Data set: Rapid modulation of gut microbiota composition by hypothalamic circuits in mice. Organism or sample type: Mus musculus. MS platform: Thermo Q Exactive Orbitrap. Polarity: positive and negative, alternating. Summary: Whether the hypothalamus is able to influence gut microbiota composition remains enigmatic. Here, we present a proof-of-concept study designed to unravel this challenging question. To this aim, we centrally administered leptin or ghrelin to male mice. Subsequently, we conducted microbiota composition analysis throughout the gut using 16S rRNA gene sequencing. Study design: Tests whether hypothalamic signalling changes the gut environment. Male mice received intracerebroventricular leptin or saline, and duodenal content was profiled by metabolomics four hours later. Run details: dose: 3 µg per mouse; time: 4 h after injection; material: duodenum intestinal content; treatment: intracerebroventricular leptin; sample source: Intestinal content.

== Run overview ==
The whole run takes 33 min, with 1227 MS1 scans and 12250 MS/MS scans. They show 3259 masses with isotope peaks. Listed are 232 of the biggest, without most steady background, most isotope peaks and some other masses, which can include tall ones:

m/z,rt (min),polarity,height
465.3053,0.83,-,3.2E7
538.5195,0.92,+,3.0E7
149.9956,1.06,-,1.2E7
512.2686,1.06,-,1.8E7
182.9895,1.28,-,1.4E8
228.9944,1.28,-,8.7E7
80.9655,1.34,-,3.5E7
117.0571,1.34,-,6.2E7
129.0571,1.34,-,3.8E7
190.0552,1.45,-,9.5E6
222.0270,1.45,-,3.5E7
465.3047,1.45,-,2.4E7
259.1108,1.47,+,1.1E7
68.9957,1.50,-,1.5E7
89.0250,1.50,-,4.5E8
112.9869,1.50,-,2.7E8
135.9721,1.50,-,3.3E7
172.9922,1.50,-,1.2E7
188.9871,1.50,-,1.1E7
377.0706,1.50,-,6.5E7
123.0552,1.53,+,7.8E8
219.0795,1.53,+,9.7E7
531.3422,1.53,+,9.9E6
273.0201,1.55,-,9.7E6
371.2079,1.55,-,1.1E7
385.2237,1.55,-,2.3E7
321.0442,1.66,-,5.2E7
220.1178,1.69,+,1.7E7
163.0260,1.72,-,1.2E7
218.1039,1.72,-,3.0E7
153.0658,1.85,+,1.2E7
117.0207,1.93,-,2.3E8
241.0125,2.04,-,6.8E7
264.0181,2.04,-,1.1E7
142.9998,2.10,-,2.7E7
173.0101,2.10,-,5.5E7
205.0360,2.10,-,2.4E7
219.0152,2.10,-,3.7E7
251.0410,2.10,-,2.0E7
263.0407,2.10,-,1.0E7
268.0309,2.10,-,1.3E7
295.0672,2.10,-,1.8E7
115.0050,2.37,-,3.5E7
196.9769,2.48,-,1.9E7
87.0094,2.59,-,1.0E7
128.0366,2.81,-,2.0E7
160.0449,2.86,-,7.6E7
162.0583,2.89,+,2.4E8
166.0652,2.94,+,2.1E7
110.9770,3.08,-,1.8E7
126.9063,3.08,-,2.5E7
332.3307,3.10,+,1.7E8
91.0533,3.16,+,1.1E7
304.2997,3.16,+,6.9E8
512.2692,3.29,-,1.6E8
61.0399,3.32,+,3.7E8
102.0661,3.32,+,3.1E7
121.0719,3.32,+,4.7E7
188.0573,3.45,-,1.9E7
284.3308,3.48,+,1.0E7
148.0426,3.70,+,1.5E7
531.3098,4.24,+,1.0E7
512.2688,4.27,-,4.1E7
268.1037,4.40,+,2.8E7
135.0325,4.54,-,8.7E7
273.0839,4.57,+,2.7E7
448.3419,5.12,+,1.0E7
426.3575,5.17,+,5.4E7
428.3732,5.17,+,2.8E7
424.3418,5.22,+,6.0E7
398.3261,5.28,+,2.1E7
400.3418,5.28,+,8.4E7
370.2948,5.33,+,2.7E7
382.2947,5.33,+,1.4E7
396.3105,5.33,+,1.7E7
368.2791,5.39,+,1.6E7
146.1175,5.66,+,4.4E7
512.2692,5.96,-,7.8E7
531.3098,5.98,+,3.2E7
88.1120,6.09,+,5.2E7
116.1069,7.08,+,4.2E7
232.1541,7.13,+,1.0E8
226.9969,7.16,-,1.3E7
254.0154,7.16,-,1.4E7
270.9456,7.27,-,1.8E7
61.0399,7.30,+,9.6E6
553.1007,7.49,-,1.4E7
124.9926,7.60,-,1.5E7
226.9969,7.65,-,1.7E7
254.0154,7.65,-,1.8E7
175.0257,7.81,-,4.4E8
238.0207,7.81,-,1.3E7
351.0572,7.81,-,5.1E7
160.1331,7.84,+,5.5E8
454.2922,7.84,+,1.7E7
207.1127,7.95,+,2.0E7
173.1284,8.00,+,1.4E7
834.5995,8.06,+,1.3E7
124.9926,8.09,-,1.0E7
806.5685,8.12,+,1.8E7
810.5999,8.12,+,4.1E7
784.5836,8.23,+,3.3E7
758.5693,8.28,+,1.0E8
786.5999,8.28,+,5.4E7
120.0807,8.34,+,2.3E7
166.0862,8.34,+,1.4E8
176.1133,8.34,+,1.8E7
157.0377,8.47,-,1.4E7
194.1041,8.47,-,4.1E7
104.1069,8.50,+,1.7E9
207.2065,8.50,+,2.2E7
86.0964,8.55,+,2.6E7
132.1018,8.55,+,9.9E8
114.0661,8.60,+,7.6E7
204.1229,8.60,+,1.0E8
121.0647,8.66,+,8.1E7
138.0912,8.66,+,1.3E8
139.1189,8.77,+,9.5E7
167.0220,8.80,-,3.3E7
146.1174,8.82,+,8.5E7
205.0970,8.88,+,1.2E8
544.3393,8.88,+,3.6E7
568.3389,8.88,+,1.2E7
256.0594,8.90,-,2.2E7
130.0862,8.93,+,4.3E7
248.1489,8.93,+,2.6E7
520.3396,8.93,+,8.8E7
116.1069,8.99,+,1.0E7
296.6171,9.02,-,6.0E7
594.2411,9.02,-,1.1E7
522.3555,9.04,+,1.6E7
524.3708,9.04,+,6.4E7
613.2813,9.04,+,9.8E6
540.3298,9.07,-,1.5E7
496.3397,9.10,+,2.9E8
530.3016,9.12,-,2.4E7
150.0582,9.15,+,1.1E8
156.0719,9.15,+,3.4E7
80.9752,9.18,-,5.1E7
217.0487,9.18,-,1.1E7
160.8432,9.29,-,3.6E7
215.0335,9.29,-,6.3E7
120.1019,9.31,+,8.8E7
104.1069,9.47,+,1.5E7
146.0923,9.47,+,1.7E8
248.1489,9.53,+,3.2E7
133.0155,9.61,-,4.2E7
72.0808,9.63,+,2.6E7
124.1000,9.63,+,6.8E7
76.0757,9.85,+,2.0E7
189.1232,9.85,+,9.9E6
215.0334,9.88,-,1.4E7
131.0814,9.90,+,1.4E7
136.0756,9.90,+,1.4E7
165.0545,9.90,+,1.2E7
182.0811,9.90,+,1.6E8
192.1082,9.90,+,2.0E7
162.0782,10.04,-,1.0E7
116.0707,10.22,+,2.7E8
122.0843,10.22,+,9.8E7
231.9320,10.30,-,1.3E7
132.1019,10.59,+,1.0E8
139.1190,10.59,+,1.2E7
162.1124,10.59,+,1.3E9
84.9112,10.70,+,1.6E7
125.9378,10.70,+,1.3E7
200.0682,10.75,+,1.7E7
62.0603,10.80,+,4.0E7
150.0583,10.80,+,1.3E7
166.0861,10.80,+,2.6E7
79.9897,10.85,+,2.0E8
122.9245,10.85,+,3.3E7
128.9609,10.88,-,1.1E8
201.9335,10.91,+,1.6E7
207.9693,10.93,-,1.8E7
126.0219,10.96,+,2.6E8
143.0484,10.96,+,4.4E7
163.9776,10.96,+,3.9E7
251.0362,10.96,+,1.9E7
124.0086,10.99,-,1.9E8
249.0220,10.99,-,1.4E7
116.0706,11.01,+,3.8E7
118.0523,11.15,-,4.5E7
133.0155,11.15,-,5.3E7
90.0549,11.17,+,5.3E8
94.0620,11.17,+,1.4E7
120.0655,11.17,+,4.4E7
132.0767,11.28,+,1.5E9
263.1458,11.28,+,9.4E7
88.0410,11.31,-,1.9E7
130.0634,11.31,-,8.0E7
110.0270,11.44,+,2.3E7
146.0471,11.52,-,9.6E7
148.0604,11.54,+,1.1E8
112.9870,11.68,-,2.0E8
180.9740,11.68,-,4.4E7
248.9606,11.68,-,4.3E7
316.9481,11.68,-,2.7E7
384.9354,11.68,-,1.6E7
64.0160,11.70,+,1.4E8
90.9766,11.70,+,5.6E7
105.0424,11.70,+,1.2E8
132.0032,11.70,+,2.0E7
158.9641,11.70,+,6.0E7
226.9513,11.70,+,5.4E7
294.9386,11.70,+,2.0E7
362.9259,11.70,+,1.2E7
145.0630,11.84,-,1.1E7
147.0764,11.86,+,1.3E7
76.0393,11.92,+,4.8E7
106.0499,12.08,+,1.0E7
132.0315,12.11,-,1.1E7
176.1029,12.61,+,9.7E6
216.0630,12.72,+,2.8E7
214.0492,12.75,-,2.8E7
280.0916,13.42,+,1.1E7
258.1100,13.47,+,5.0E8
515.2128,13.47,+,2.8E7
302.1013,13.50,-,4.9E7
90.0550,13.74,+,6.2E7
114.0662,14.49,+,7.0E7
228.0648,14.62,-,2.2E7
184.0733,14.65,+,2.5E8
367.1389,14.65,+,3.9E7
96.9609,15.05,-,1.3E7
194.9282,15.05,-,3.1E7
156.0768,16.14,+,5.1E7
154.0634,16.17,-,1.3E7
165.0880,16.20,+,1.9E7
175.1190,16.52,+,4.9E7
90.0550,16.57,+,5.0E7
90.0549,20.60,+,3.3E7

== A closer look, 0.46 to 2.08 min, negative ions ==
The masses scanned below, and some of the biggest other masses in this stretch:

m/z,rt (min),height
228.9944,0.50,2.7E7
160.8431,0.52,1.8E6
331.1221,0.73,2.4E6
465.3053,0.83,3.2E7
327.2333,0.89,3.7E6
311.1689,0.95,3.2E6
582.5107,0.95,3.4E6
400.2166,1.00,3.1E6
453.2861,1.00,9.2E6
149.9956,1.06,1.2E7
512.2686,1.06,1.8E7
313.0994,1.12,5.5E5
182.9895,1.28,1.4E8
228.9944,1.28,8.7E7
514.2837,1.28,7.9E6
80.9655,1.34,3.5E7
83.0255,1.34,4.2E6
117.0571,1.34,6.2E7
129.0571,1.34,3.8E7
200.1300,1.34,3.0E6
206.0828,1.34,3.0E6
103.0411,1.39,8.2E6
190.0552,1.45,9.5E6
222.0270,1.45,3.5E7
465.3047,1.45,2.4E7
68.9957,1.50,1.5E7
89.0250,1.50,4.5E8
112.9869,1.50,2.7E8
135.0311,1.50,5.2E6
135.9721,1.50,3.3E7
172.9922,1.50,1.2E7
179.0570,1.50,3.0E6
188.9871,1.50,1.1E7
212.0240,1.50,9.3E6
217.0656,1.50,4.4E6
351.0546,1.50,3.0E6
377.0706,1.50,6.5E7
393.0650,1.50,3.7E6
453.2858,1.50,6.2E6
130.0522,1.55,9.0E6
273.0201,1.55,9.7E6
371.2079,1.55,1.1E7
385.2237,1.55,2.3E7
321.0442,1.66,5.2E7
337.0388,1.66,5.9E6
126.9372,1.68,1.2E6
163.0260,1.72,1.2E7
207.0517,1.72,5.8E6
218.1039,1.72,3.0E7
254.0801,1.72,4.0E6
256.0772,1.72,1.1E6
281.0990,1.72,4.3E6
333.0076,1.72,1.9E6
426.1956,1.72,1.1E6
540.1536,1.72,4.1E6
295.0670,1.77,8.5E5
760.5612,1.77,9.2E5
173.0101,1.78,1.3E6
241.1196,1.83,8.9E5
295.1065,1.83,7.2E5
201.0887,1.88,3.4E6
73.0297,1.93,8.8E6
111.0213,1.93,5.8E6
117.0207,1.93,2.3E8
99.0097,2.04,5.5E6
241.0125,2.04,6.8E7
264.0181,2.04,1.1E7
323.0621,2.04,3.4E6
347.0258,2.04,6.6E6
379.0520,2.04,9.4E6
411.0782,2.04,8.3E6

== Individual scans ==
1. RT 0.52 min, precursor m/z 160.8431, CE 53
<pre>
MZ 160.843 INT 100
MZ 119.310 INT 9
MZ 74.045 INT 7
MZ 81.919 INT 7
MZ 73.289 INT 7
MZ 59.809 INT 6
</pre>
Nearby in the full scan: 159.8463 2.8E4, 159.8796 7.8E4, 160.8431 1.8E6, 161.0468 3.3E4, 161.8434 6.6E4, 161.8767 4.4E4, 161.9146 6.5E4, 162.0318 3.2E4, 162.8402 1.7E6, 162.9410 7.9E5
Likely inorganic or metal-containing ion. This scan alone may not settle the call.

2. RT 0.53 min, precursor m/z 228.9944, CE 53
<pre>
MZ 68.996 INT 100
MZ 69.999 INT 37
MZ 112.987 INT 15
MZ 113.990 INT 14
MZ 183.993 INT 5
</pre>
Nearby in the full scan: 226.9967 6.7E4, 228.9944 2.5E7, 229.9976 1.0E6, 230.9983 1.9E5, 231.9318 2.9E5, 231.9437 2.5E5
Composition C4H3F6O4-; not identified further. Likely class: Organooxygen compounds. This scan alone may not settle the call.
Peaks: 68.996: CF3- (C3H3F3O4 lost)

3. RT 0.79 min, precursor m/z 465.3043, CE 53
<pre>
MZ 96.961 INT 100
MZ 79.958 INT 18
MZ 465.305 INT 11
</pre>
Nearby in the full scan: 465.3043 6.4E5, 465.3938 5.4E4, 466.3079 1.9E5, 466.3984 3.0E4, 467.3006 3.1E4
Likely cholesterol sulfate, CC(C)CCCC(C)C1CCC2C3CC=C4CC(OS(=O)(=O)O)CCC4(C)C3CCC12C or a close isomer (C27H46O4S, [M-H]-).
Chance of each structure for C27H46O4S [M-H]-: cholesterol sulfate, CC(C)CCCC(C)C1CCC2C3CC=C4CC(OS(=O)(=O)O)CCC4(C)C3CCC12C, p=0.41; 5a-cholest-7-en-3b-ol sulfate, CC(C)CCCC(C)C1CCC2C3=CCC4CC(OS(=O)(=O)O)CCC4(C)C3CCC21C, p=0.16; something else, p=0.43
Peaks: 465.305: C27H45O4S- precursor; 96.961: HO4S-

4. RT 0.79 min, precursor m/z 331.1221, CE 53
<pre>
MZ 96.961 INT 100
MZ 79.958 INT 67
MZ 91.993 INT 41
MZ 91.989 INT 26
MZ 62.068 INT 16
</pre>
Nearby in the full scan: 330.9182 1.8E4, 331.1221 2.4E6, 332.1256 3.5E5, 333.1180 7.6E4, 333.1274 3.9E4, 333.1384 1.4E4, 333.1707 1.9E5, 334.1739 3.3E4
Ion C15H23O6S-, likely [M-H]- of C15H24O6S; structure open. This scan alone may not settle the call.
Peaks: 96.961: HO4S-

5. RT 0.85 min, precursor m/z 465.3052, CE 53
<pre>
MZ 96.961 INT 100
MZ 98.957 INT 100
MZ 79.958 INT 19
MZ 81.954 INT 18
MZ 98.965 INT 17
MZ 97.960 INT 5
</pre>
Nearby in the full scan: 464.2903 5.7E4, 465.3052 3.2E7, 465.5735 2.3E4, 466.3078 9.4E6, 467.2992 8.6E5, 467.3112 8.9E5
Tentatively cholesterol sulfate, CC(C)CCCC(C)C1CCC2C3CC=C4CC(OS(=O)(=O)O)CCC4(C)C3CCC12C (C27H46O4S, [M-H]-). Much of the strong signal is not assigned to this ion.

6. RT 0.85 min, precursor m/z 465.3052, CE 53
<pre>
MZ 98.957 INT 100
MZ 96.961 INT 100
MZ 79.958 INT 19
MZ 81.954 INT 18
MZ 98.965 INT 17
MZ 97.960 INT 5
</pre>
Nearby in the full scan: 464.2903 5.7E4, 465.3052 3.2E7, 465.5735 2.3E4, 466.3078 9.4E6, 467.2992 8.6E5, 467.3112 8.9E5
Ion formula probably C27H45O4S-. Much of the strong signal is not assigned to this ion.

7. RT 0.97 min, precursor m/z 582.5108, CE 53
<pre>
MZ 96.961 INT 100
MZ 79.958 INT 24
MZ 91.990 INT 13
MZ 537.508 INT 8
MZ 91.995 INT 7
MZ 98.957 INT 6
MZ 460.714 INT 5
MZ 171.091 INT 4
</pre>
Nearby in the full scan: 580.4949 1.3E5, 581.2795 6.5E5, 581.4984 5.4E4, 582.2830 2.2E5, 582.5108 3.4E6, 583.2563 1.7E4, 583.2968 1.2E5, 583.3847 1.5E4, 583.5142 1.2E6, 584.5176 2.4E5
Likely inorganic or metal-containing ion.

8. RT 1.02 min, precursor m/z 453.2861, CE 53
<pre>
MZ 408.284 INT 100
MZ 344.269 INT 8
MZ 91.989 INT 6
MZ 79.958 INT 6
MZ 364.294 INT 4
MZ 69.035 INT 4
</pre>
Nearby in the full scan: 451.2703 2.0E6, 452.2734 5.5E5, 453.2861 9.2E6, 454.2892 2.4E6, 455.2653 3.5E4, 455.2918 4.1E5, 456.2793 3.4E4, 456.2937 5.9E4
Ion formula probably C25H41O7-.

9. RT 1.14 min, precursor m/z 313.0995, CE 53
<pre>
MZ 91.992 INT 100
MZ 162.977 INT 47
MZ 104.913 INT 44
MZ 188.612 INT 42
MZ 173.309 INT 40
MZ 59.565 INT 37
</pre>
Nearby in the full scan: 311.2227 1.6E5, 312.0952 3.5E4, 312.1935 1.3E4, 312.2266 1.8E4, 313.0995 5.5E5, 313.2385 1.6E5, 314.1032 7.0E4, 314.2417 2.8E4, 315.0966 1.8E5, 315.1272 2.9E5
Ion formula probably C17H14FN2O3-. Much of the strong signal is not assigned to this ion.

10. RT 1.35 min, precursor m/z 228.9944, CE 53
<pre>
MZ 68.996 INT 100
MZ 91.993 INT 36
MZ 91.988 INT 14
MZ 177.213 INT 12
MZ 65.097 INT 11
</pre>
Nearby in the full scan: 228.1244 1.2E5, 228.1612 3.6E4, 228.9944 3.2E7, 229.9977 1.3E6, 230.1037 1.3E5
Composition C4H3F6O4-; not identified further. This scan alone may not settle the call.
Peaks: 68.996: CF3- (C3H3F3O4 lost)

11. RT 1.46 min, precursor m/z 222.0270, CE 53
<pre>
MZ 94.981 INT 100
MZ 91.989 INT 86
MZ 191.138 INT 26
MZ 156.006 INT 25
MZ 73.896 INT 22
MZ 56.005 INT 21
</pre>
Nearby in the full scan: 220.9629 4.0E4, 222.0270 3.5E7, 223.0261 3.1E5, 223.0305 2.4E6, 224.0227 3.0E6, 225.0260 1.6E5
Composition C7H12NO3S2-; not identified further. This scan alone may not settle the call. Much of the strong signal is not assigned to this ion.

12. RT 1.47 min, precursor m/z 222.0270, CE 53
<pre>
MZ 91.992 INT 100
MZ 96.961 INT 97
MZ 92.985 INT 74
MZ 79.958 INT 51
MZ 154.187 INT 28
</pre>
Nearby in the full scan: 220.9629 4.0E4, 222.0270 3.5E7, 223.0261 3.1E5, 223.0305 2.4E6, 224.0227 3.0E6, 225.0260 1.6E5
Likely inorganic or metal-containing ion.

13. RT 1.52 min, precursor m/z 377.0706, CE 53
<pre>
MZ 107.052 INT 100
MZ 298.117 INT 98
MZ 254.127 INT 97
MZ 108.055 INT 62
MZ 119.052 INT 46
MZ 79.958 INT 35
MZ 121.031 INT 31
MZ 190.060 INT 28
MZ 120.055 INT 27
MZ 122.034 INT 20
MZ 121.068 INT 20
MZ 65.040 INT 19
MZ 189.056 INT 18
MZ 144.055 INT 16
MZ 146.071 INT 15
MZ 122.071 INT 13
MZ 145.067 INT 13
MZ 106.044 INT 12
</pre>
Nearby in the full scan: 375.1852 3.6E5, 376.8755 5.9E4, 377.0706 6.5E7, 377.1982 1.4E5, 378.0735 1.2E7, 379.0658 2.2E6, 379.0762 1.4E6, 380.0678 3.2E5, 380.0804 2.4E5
Ion C18H17O7S-, likely [M-H]- of C18H18O7S; structure open. Much of the strong signal is not assigned to this ion.

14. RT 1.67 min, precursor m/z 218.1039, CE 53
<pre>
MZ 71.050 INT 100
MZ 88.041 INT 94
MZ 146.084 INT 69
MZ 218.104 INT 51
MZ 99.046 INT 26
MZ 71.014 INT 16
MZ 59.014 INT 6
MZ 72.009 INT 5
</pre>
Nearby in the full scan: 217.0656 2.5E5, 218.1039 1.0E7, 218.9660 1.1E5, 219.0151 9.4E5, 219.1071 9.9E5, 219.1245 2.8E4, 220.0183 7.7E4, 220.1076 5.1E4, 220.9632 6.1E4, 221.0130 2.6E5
Neutral formula C9H17NO5 ([M-H]-); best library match pantothenic acid, SMILES CC(C)(CO)C(O)C(=O)NCCC(=O)O.
Peaks: 218.104: C9H16NO5- precursor; 99.046: C5H7O2- (C4H9NO3 lost); 88.041: C3H6NO2- (C6H10O3 lost); 72.009: C2H2NO2- (C7H14O3 lost); 71.050: C4H7O- (piece *C(C)(C)CO); 71.014: C3H3O2- (C6H13NO3 lost); 59.014: C2H3O2- acetate or sugar cross-ring ion

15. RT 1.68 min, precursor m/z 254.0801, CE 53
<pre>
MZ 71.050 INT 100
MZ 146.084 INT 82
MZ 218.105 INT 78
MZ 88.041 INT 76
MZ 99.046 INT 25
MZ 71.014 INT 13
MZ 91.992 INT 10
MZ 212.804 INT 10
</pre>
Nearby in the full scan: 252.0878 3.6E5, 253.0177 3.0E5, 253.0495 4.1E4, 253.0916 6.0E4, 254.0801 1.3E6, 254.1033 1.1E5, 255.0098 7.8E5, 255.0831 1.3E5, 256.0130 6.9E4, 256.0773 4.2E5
Appears at about the same time as scan 14, and the two masses fit one molecule, C9H17NO5, as [M-H]- there and [M+Cl]- here. [M+Cl]- of C9H17NO5, probably pantothenic acid, CC(C)(CO)C(O)C(=O)NCCC(=O)O. Likely class: Organooxygen compounds.
Chance of each structure for C9H17NO5 [M+Cl]-: pantothenic acid, CC(C)(CO)C(O)C(=O)NCCC(=O)O, p=0.86; something else, p=0.14
Peaks: 218.105: C9H16NO5- (HCl lost); 91.992: C2H3ClNO- (C7H14O4 lost); 88.041: C3H6NO2- (C6H11ClO3 lost); 71.050: C4H7O- (piece *C(C)(C)CO); 71.014: C3H3O2- (C6H14ClNO3 lost)

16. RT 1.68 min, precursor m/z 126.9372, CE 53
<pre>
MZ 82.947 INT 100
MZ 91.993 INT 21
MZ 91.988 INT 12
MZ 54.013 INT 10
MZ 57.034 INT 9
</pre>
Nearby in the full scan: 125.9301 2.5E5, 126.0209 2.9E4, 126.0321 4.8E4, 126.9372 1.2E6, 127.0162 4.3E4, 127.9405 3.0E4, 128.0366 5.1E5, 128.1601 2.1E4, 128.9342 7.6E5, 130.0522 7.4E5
Losses from the precursor: CO2 to 82.947.

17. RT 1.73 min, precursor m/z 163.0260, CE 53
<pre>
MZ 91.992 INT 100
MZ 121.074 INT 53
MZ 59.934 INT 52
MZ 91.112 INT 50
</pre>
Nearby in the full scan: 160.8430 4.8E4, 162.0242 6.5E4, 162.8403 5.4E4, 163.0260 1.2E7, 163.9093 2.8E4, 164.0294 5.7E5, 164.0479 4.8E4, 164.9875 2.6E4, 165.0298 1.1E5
Ion formula probably C6H3N4O2-. Much of the strong signal is not assigned to this ion.

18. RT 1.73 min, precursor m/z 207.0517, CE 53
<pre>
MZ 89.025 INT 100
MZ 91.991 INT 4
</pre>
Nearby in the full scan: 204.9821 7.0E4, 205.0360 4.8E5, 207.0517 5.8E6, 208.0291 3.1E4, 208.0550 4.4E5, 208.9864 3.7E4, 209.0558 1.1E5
Ion C7H11O7-, likely [M-H]- of C7H12O7; structure open.
Peaks: 89.025: C3H5O3- (C4H6O4 lost)

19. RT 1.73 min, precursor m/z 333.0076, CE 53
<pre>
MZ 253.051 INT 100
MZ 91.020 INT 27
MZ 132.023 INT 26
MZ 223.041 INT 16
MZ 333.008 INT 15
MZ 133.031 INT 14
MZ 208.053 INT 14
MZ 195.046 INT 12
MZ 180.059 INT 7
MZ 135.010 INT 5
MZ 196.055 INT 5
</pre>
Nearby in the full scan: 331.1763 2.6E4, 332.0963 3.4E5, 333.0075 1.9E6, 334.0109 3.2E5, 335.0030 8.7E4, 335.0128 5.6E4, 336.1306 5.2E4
Formula candidates: C15H9O7S- 0.36. Losses from the precursor: SO3 to 253.051.

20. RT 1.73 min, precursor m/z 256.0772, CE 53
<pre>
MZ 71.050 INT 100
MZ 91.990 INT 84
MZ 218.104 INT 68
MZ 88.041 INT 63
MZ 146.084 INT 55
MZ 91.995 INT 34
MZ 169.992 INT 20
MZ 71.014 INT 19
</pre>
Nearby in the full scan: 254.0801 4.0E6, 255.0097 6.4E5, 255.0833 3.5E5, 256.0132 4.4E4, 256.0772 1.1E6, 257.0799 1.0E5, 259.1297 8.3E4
[M+Cl]- of C9H17NO5, probably pantothenic acid, CC(C)(CO)C(O)C(=O)NCCC(=O)O. What was isolated is the M+2 isotope of that ion.

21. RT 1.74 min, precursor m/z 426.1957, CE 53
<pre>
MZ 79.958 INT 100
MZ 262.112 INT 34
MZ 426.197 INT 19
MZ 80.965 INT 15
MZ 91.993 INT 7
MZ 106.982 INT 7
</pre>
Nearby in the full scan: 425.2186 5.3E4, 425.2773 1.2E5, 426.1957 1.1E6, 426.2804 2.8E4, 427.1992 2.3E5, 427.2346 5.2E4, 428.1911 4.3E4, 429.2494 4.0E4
Formula candidates: C21H32NO6S- 0.88. If right, neutral C21H33NO6S, [M-H]-. Under C21H32NO6S-: fragments: 262.112 C11H20NO4S-, 80.965 HO3S-.

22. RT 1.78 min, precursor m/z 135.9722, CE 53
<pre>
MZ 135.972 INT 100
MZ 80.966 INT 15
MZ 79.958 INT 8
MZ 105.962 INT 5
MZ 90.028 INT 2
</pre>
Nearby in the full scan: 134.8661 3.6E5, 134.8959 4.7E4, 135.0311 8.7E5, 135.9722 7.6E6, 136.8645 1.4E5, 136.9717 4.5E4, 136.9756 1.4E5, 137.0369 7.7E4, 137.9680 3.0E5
Likely inorganic or metal-containing ion. This scan alone may not settle the call.

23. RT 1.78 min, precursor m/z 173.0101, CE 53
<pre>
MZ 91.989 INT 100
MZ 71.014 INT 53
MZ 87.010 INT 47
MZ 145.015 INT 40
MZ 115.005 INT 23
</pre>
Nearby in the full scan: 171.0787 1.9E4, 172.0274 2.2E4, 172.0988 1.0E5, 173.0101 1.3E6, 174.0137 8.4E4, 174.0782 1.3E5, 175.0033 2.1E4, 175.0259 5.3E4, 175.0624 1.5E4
Ion C6H5O6-, likely [M-H]- of C6H6O6; structure open.
Chance of each structure for C6H6O6 [M-H]-: Dehydroascorbic acid, O=C1OC(C(O)CO)C(=O)C1=O, p=0.10; something else, p=0.90
Peaks: 145.015: C5H5O5- (CO lost); 87.010: C3H3O3- (C3H2O3 lost); 71.014: C3H3O2- (C3H2O4 lost)

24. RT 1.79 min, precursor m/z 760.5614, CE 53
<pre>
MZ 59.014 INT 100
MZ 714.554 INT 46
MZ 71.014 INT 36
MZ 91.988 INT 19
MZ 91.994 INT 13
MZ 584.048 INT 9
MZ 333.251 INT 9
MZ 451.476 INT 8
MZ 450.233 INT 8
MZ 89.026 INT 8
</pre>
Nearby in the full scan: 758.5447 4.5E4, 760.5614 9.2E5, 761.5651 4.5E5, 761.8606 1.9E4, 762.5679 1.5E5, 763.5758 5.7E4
Small ions: 71.014 C3H3O2-, 59.014 C2H3O2-.

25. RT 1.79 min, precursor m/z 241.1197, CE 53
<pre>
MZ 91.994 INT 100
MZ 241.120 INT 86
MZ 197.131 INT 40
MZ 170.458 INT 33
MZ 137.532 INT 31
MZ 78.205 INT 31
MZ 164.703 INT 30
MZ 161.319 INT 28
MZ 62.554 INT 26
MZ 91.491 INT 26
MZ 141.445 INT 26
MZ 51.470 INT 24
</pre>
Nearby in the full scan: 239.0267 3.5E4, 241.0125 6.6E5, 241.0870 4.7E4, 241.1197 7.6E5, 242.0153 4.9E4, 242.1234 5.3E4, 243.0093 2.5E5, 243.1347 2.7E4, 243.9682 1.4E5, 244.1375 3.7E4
Composition C11H17N2O4-; not identified further. This scan alone may not settle the call. Much of the strong signal is not assigned to this ion.

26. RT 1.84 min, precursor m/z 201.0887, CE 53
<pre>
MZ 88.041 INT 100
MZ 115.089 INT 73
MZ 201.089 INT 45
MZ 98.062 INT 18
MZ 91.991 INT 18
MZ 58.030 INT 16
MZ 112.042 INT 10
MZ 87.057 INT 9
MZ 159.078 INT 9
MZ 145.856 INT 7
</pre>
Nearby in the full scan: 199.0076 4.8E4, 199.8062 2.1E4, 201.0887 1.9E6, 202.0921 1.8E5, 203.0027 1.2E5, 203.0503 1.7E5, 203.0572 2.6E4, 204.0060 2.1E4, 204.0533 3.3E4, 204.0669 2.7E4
Likely 2-[[(2S)-2-acetamidopropanoyl]amino]propanoic acid, CC(=O)NC(C)C(=O)NC(C)C(=O)O or a close isomer (C8H14N2O4, [M-H]-).
Peaks: 201.089: C8H13N2O4- precursor; 159.078: C6H11N2O3- (C2H2O lost); 98.062: C5H8NO- (C3H5NO3 lost); 88.041: C3H6NO2- (C5H7NO2 lost); 87.057: C3H7N2O- (C5H6O3 lost); 58.030: C2H4NO- (C6H9NO3 lost)

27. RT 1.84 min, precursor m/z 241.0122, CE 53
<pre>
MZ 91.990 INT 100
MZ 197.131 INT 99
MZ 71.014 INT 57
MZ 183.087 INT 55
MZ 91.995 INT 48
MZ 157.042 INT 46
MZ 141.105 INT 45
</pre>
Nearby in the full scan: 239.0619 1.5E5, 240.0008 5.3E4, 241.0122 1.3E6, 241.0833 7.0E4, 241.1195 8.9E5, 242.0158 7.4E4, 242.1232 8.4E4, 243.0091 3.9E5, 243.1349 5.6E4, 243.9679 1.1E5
Ion formula probably C7H10ClO7-. Another ion of the same compound would help confirm this. Much of the strong signal is not assigned to this ion.

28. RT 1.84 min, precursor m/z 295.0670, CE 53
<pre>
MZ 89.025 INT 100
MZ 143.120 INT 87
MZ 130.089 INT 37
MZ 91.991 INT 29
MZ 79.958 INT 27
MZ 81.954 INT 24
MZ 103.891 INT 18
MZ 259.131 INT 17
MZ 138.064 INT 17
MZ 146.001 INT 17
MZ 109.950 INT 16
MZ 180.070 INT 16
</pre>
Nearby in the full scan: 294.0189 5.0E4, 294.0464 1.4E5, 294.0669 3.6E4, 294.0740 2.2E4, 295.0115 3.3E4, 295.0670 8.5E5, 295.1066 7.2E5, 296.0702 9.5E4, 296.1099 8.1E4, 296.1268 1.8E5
Ion formula probably C10H15O10-. Much of the strong signal is not assigned to this ion.

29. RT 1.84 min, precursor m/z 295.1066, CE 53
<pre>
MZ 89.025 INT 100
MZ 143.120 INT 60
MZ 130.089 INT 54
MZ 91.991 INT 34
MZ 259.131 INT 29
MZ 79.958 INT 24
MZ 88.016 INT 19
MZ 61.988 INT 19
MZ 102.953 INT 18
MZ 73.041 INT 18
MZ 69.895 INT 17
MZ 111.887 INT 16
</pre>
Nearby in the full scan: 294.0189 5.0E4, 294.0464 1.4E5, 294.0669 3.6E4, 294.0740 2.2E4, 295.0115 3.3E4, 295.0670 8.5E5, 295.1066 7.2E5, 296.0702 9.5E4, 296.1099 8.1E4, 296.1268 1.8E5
Ion formula probably C11H20ClN2O5-. Likely class: Carboxylic acids and derivatives. The spectrum may be mixed.
Peaks: 259.131: C11H19N2O5- (HCl lost); 91.991: C2H3ClNO-; 89.025: C3H5O3-; 73.041: C2H5N2O-

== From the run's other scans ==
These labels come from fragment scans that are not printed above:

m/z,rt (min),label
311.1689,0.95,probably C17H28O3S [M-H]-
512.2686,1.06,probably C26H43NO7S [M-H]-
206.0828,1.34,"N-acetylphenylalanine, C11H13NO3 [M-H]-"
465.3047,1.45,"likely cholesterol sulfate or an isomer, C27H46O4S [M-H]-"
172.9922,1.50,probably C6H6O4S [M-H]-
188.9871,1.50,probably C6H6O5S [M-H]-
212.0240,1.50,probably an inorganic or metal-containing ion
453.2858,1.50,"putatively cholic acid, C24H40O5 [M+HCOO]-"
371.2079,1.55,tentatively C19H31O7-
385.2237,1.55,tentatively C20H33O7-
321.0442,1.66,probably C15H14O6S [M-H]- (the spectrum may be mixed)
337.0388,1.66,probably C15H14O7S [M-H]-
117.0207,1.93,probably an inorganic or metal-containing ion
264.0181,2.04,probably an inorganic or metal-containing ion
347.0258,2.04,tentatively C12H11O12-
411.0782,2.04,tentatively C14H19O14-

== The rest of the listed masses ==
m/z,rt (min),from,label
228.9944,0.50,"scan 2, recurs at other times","probably C4H3F6O4- (perhaps background, or a peak's tail)"
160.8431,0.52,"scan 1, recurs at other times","probably an inorganic or metal-containing ion (perhaps background, or a peak's tail)"
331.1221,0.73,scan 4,probably C15H24O6S [M-H]-
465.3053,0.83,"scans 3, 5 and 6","likely cholesterol sulfate or an isomer, C27H46O4S [M-H]-"
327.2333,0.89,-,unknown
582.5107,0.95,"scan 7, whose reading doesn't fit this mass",unknown
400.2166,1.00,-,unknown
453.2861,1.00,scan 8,tentatively C25H41O7-
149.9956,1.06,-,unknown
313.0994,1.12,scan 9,tentatively C17H14FN2O3- (the spectrum may be mixed)
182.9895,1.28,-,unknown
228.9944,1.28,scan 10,probably C4H3F6O4-
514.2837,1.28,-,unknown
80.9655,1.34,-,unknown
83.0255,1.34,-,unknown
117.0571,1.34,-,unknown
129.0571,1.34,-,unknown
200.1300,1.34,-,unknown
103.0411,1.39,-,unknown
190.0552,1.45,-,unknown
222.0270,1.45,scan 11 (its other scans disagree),probably C7H12NO3S2- (the spectrum may be mixed)
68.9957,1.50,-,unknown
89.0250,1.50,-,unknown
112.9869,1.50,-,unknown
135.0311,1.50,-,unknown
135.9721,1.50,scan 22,probably an inorganic or metal-containing ion
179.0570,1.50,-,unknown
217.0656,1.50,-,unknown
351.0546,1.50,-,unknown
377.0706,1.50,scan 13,probably C18H18O7S [M-H]- (the spectrum may be mixed)
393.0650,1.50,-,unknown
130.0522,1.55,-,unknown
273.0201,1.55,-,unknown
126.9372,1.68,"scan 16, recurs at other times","unknown (perhaps background, or a peak's tail)"
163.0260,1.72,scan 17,tentatively C6H3N4O2- (the spectrum may be mixed)
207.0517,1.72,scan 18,probably C7H12O7 [M-H]-
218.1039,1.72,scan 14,"putatively pantothenic acid, C9H17NO5 [M-H]-"
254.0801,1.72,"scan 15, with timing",probably [M+Cl]- of the molecule that gives 218.1039 (putatively pantothenic acid)
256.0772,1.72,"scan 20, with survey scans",probably an isotope peak of 254.0801
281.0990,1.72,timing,probably [M+NO3]- of the molecule that gives 218.1039 (putatively pantothenic acid)
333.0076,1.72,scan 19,unknown
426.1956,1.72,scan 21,unknown
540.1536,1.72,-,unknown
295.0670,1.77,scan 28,tentatively C10H15O10- (the spectrum may be mixed)
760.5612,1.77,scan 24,unknown
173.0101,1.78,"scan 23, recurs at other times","probably C6H6O6 [M-H]- (perhaps background, or a peak's tail)"
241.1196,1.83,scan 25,probably C11H17N2O4- (the spectrum may be mixed)
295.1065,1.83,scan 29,tentatively C11H20ClN2O5- (the spectrum may be mixed)
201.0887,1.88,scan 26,"likely 2-[[(2S)-2-acetamidopropanoyl]amino]propanoic acid or an isomer, C8H14N2O4 [M-H]-"
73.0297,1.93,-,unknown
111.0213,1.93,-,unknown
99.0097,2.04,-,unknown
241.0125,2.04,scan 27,tentatively C7H10ClO7- (the spectrum may be mixed)
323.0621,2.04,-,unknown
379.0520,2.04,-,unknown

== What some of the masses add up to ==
- At 1.72 min, 3 masses probably come from one molecule, putatively pantothenic acid (C9H17NO5): 218.1039 [M-H]-, 254.0801 [M+Cl]- and 281.0990 [M+NO3]-.